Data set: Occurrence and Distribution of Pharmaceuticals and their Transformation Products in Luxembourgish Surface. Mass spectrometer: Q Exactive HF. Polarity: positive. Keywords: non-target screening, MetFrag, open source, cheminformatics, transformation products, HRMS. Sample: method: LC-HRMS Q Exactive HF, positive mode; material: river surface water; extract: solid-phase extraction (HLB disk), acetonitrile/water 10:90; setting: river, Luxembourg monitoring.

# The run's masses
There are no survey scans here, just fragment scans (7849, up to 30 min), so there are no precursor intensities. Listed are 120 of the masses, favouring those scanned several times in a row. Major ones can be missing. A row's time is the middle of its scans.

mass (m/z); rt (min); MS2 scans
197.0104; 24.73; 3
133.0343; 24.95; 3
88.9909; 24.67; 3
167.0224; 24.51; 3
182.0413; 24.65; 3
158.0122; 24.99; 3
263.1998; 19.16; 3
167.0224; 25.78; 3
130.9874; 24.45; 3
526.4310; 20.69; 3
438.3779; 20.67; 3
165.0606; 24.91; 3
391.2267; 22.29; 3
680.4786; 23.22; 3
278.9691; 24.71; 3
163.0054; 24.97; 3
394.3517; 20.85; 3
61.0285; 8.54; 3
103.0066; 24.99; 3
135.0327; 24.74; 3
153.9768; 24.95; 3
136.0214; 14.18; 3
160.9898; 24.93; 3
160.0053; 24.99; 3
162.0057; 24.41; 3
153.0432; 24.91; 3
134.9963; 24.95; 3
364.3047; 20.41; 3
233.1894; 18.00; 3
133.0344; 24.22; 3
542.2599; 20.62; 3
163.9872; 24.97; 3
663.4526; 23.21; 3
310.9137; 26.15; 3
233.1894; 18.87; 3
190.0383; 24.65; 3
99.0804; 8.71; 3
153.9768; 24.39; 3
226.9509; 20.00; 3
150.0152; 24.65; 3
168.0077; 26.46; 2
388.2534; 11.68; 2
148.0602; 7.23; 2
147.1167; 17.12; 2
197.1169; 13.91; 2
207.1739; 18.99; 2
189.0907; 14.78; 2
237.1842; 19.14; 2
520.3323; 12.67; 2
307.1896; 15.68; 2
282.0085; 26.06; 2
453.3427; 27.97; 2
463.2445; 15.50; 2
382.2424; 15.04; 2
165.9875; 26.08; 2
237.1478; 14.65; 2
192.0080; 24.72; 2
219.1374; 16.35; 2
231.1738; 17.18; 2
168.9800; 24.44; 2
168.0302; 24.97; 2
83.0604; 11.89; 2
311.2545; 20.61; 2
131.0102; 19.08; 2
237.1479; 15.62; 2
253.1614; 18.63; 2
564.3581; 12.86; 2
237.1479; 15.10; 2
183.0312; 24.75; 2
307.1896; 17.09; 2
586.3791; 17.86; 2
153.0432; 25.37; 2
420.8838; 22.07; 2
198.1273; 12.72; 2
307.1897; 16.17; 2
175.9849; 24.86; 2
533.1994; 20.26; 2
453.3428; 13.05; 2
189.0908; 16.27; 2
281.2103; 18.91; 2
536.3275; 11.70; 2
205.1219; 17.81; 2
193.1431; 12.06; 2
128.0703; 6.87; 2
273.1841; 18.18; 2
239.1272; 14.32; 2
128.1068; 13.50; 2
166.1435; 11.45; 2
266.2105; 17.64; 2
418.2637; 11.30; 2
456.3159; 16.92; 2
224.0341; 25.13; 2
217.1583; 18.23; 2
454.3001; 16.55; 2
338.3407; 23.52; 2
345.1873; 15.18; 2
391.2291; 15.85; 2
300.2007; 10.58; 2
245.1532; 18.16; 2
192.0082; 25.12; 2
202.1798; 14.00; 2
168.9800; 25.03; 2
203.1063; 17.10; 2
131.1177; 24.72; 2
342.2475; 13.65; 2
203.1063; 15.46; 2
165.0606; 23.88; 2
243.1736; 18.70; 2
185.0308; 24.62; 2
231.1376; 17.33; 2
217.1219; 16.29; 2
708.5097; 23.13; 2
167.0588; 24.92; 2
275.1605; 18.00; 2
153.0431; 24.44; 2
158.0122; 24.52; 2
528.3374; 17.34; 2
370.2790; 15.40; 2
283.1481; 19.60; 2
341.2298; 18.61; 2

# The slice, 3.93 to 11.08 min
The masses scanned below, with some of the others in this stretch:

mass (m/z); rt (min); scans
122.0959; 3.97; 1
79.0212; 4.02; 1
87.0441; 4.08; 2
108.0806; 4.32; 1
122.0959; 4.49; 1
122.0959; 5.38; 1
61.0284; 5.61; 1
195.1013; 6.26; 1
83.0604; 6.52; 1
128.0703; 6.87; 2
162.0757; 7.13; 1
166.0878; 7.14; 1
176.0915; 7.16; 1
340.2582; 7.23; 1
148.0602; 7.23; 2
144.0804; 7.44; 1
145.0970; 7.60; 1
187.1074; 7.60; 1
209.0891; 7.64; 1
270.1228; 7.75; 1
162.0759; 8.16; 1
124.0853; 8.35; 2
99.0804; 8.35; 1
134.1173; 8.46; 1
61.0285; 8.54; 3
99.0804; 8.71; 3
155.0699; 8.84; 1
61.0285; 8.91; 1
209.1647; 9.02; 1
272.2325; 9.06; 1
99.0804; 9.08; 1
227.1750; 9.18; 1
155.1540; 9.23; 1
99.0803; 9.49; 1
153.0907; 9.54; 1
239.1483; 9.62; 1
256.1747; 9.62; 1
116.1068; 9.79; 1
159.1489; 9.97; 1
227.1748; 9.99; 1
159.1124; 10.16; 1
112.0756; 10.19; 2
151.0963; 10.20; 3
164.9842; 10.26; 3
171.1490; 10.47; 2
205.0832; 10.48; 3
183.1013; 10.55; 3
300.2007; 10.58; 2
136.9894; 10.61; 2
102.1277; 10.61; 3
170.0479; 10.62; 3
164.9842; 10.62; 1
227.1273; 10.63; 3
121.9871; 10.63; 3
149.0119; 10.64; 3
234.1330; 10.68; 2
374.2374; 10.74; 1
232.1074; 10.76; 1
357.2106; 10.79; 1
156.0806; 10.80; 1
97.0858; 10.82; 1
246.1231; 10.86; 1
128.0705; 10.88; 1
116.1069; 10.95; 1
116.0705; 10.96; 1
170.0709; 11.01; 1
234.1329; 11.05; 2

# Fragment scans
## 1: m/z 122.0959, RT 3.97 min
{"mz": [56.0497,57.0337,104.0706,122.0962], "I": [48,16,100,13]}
The ion is C8H12N+.

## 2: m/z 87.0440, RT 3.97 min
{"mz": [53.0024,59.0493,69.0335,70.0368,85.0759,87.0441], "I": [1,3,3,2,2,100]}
Ion C4H7O2+, likely [M+H]+ of C4H6O2; structure open.
Assigned peaks: 53.0024: C3HO+; 59.0493: C3H7O+; 69.0335: C4H5O+; 87.0441: C4H7O2+ (precursor)
Possible structures for C4H6O2 [M+H]+ (probability): 0.28 4-hydroxybut-3-enal, O=CCC=CO; 0.10 3,3-dimethyloxiran-2-one, CC1(C)OC1=O; 0.09 1,4-Butynediol, OCC#CCO; 0.05 but-3-en-2-ylidene(oxido)oxidanium, C=CC(C)=[O+][O-]; 0.48 none of these

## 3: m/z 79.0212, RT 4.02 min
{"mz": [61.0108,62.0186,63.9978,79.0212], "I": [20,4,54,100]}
Dimethyl sulfoxide, C[S+](C)[O-]; C2H6OS, [M+H]+. No standard was run.
Assigned peaks: 61.0108: C2H5S+; 79.0212: C2H7OS+ (precursor)
Possible structures for C2H6OS [M+H]+ (probability): 0.90 Dimethyl sulfoxide, C[S+](C)[O-]; 0.10 none of these

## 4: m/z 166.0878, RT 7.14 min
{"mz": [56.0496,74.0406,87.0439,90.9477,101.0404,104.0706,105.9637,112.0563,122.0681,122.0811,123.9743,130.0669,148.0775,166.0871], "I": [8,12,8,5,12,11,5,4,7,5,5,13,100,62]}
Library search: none. No formula scored well. Losses from the precursor: H2O to 148.0775, 2 H2O to 130.0669. By mass alone: 104.0706 C4H10NO2+, 87.0439 C4H7O2+, 56.0496 C3H6N+.

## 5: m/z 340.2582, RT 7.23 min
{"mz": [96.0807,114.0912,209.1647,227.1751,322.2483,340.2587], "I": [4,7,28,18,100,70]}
Likely O=C1CCCCCNC(=O)CCCCCNC(=O)CCCCCN1 (C18H33N3O3, [M+H]+). Likely class: Lactams.
Assigned peaks: 96.0807: C6H10N+; 114.0912: C6H12NO+; 209.1647: C12H21N2O+; 227.1751: C12H23N2O2+; 322.2483: C18H32N3O2+; 340.2587: C18H34N3O3+ (precursor)
Possible structures for C18H33N3O3 [M+H]+ (probability): 0.74 O=C1CCCCCNC(=O)CCCCCNC(=O)CCCCCN1; 0.26 none of these

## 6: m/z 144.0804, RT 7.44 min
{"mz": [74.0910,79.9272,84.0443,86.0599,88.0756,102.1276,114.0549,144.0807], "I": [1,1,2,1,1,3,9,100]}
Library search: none. No formula scored well.

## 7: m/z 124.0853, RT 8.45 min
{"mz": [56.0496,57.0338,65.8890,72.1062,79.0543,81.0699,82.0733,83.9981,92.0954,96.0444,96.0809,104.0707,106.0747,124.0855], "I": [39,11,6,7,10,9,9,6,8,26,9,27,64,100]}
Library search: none. No formula scored well. Losses from the precursor: H2O to 106.0747. By mass alone: 96.0809 C6H10N+, 81.0699 C6H9+, 79.0543 C6H7+, 56.0496 C3H6N+.

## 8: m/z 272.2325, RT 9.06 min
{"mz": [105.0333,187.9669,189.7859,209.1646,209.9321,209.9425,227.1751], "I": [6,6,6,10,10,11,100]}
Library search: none. Tentative formulas, best first: C14H30N3O2+ 0.22. Losses from the precursor: C2H7N to 227.1751.

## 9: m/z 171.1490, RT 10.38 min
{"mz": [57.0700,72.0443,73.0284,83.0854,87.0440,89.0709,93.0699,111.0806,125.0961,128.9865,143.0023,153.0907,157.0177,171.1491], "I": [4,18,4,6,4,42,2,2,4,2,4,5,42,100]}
Ion formula probably C9H19N2O+.
Assigned peaks: 57.0700: C4H9+; 72.0443: C3H6NO+; 83.0854: C6H11+; 89.0709: C3H9N2O+; 93.0699: C7H9+; 111.0806: C7H11O+; 125.0961: C8H13O+; 171.1491: C9H19N2O+ (precursor)

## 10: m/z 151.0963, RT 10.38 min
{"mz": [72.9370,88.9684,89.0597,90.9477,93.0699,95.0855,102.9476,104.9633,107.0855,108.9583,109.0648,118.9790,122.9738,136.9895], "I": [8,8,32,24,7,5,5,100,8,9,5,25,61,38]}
Ion C6H15O4+, likely [M+H]+ of C6H14O4; structure open. Some main peaks are unassigned, so the spectrum may be mixed.

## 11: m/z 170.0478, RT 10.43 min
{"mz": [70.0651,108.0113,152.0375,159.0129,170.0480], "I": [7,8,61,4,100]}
[M+H]+ of C4H11NO4S; best candidate, uncertain: 2-(2-hydroxyethylamino)ethanesulfonic acid, O=S(=O)(O)CCNCCO.
Assigned peaks: 70.0651: C4H8N+; 108.0113: C2H6NO2S+; 152.0375: C4H10NO3S+; 170.0480: C4H12NO4S+ (precursor)
Possible structures for C4H11NO4S [M+H]+ (probability): 0.58 2-(2-hydroxyethylamino)ethanesulfonic acid, O=S(=O)(O)CCNCCO; 0.42 none of these

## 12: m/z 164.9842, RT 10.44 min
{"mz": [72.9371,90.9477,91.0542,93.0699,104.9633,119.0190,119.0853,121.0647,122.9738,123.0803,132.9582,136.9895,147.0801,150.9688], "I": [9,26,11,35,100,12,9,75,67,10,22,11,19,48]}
Likely iron adduct ion: FeC3H9O4+.

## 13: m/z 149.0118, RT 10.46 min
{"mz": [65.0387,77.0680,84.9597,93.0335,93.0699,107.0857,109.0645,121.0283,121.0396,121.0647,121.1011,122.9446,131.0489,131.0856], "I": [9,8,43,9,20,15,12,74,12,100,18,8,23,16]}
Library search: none. No formula scored well.

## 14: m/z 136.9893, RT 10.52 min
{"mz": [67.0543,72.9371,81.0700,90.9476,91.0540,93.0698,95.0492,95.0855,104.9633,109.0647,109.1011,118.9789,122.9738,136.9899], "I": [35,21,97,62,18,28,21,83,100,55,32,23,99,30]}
Likely iron adduct ion: FeC2H9O3+.

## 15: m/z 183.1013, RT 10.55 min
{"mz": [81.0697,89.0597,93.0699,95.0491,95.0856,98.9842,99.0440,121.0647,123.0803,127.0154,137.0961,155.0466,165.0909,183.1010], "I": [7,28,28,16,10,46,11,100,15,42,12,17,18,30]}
Ion C10H15O3+, likely [M+H]+ of C10H14O3; structure open.
Assigned peaks: 81.0697: C6H9+; 89.0597: C4H9O2+; 93.0699: C7H9+; 95.0491: C6H7O+; 95.0856: C7H11+; 99.0440: C5H7O2+; 121.0647: C8H9O+; 123.0803: C8H11O+; 137.0961: C9H13O+; 165.0909: C10H13O2+; 183.1010: C10H15O3+ (precursor)
Possible structures for C10H14O3 [M+H]+ (probability): 0.22 2-(2-phenoxyethoxy)ethanol, OCCOCCOc1ccccc1; 0.78 none of these

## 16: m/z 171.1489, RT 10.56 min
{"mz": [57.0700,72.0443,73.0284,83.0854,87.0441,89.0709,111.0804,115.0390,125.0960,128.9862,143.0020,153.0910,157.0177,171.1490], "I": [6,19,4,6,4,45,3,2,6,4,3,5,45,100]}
Ion formula probably C9H19N2O+.
Assigned peaks: 57.0700: C4H9+; 72.0443: C3H6NO+; 83.0854: C6H11+; 89.0709: C3H9N2O+; 111.0804: C7H11O+; 125.0960: C8H13O+; 171.1490: C9H19N2O+ (precursor)

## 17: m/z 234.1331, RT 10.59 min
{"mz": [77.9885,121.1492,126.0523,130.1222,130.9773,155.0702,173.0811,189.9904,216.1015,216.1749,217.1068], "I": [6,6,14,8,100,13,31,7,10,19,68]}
The ion is C10H20NO5+. This scan alone may not settle the call.

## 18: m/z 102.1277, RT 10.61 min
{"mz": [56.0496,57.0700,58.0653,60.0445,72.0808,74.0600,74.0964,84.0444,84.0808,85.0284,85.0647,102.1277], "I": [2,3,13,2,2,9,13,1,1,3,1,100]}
[M+H]+ of C6H15N; best candidate, uncertain: Triethylamine, CCN(CC)CC. Likely class: Organonitrogen compounds.
Assigned peaks: 57.0700: C4H9+; 58.0653: C3H8N+; 72.0808: C4H10N+; 74.0964: C4H12N+; 102.1277: C6H16N+ (precursor)
Possible structures for C6H15N [M+H]+ (probability): 0.56 Triethylamine, CCN(CC)CC; 0.44 none of these

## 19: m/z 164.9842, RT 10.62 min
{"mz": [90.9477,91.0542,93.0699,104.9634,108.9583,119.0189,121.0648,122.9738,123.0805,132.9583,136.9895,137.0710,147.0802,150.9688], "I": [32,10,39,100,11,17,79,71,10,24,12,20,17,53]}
Likely iron adduct ion: FeC3H9O4+.

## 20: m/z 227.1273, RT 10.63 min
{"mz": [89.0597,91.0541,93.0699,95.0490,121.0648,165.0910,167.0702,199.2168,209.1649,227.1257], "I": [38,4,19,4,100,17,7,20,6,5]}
Ion C12H19O4+, likely [M+H]+ of C12H18O4; structure open.
Assigned peaks: 89.0597: C4H9O2+; 91.0541: C7H7+; 93.0699: C7H9+; 95.0490: C6H7O+; 121.0648: C8H9O+; 165.0910: C10H13O2+; 167.0702: C9H11O3+; 227.1257: C12H19O4+ (precursor)
Possible structures for C12H18O4 [M+H]+ (probability): 0.42 2-[2-(2-phenoxyethoxy)ethoxy]ethanol, OCCOCCOCCOc1ccccc1; 0.58 none of these

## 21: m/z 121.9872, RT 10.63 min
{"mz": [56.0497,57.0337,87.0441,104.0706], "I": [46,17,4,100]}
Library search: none. No formula scored well.

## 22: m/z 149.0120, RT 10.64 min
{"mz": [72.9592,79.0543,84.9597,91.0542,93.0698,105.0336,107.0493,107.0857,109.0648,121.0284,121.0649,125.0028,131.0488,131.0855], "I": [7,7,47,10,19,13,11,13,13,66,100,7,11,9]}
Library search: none. No formula scored well.

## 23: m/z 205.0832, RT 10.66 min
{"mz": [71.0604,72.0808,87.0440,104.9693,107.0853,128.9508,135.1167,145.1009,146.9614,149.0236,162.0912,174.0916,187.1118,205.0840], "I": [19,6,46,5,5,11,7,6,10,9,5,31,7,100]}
The ion is C10H14NaO3+. This ion alone may not settle the call.

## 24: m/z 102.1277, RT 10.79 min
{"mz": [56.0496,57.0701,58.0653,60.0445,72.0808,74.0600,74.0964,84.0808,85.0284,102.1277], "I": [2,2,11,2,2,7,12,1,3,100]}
The ion is C6H16N+. Possibly formed in the source.
Assigned peaks: 57.0701: C4H9+; 58.0653: C3H8N+; 72.0808: C4H10N+; 74.0964: C4H12N+; 102.1277: C6H16N+ (precursor)

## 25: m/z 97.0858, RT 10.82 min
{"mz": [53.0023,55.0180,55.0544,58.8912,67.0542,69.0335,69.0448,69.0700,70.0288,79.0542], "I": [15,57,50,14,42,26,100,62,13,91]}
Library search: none. No formula scored well.

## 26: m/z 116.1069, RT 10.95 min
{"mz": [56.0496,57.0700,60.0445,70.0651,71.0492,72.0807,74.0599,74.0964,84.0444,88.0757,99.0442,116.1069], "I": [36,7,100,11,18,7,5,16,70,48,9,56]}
The ion is C6H14NO+.
Assigned peaks: 56.0496: C3H6N+; 57.0700: C4H9+; 60.0445: C2H6NO+; 70.0651: C4H8N+; 71.0492: C4H7O+; 72.0807: C4H10N+; 74.0599: C3H8NO+; 74.0964: C4H12N+; 88.0757: C4H10NO+; 116.1069: C6H14NO+ (precursor)

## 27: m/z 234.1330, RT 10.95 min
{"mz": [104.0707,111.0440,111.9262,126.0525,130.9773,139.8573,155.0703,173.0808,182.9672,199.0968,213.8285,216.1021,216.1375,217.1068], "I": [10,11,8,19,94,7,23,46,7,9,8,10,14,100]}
The ion is C10H20NO5+. This ion alone may not settle the call.
Assigned peaks: 111.0440: C6H7O2+; 155.0703: C8H11O3+; 173.0808: C8H13O4+; 199.0968: C10H15O4+; 217.1068: C10H17O5+

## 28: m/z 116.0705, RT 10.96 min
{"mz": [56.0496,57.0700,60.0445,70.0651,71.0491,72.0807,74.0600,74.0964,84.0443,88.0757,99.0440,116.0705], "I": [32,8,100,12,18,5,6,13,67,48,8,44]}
Ion C5H10NO2+, likely [M+H]+ of C5H9NO2; structure open.
Assigned peaks: 56.0496: C3H6N+; 57.0700: C4H9+; 60.0445: C2H6NO+; 70.0651: C4H8N+; 71.0491: C4H7O+; 72.0807: C4H10N+; 74.0600: C3H8NO+; 84.0443: C4H6NO+; 88.0757: C4H10NO+; 99.0440: C5H7O2+; 116.0705: C5H10NO2+ (precursor)

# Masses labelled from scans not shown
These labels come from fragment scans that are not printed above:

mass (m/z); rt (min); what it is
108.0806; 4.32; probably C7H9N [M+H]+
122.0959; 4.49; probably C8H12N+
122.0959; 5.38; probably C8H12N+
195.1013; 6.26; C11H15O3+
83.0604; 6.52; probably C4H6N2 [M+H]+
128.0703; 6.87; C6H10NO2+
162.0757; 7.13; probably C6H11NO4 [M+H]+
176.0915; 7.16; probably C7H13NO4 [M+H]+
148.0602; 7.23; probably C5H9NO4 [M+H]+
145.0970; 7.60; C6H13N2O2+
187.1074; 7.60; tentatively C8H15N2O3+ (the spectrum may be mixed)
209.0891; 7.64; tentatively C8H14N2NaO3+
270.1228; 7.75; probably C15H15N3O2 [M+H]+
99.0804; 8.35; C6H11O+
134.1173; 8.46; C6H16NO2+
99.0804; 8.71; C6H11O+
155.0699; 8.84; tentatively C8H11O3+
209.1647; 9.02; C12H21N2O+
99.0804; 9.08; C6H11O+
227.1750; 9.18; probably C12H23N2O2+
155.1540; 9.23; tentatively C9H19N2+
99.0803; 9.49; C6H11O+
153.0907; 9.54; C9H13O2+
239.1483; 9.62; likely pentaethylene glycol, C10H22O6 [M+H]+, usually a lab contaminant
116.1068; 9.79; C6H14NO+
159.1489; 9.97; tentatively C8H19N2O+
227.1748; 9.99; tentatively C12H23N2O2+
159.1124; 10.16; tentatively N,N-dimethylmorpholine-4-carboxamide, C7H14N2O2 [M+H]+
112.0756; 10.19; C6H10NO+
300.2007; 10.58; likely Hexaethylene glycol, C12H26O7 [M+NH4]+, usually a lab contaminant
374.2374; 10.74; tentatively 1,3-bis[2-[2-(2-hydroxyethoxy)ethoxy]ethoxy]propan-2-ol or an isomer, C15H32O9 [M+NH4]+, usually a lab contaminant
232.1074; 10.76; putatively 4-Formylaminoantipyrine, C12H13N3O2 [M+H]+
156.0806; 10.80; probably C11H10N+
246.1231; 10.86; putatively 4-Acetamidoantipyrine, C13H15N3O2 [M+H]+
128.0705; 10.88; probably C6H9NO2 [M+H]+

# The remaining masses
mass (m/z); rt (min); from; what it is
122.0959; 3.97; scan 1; probably C8H12N+
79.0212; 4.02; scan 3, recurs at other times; Dimethyl sulfoxide, C2H6OS [M+H]+, usually a lab contaminant (perhaps background, or a peak's tail)
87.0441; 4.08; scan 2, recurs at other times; probably C4H6O2 [M+H]+ (perhaps background, or a peak's tail)
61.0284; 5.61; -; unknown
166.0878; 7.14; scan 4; unknown
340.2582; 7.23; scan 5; likely O=C1CCCCCNC(=O)CCCCCNC(=O)CCCCCN1, C18H33N3O3 [M+H]+, usually a lab contaminant
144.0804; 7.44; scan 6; unknown
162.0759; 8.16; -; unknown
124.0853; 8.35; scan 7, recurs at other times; unknown (perhaps background, or a peak's tail)
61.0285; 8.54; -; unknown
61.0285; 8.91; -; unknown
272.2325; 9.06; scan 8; unknown
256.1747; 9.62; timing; probably [M+NH4]+ of the molecule that gives 239.1483 (likely pentaethylene glycol), usually a lab contaminant
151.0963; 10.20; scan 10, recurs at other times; probably C6H14O4 [M+H]+ (the spectrum may be mixed) (perhaps background, or a peak's tail)
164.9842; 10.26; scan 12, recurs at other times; probably an iron adduct ion (perhaps background, or a peak's tail)
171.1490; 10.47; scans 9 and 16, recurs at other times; tentatively C9H19N2O+ (perhaps background, or a peak's tail)
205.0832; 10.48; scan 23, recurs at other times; probably C10H14NaO3+ (perhaps background, or a peak's tail)
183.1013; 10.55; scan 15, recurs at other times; probably C10H14O3 [M+H]+ (perhaps background, or a peak's tail)
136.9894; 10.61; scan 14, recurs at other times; probably an iron adduct ion (perhaps background, or a peak's tail)
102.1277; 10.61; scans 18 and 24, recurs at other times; tentatively Triethylamine, C6H15N [M+H]+, usually a lab contaminant (perhaps background, or a peak's tail)
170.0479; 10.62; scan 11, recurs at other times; tentatively 2-(2-hydroxyethylamino)ethanesulfonic acid, C4H11NO4S [M+H]+ (perhaps background, or a peak's tail)
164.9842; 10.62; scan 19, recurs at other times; probably an iron adduct ion (perhaps background, or a peak's tail)
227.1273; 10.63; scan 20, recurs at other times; probably C12H18O4 [M+H]+ (perhaps background, or a peak's tail)
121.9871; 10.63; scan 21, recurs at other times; unknown (perhaps background, or a peak's tail)
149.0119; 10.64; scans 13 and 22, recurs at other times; unknown (perhaps background, or a peak's tail)
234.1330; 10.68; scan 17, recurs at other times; probably C10H20NO5+ (perhaps background, or a peak's tail)
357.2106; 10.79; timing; probably [M+H]+ of the molecule that gives 374.2374 (C15H32O9), usually a lab contaminant
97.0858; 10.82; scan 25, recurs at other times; unknown (perhaps background, or a peak's tail)
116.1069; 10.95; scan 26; C6H14NO+
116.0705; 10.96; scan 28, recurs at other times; probably C5H9NO2 [M+H]+ (perhaps background, or a peak's tail)
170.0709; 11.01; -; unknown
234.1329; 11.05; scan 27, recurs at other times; probably C10H20NO5+ (perhaps background, or a peak's tail)

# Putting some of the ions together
- At 9.62 min, 2 masses probably come from one molecule, likely pentaethylene glycol (C10H22O6), usually a lab contaminant: 239.1483 [M+H]+ and 256.1747 [M+NH4]+.
- At 10.74 min, 2 masses probably come from one molecule, tentatively 1,3-bis[2-[2-(2-hydroxyethoxy)ethoxy]ethoxy]propan-2-ol or an isomer (C15H32O9), usually a lab contaminant: 374.2374 [M+NH4]+ and 357.2106 [M+H]+.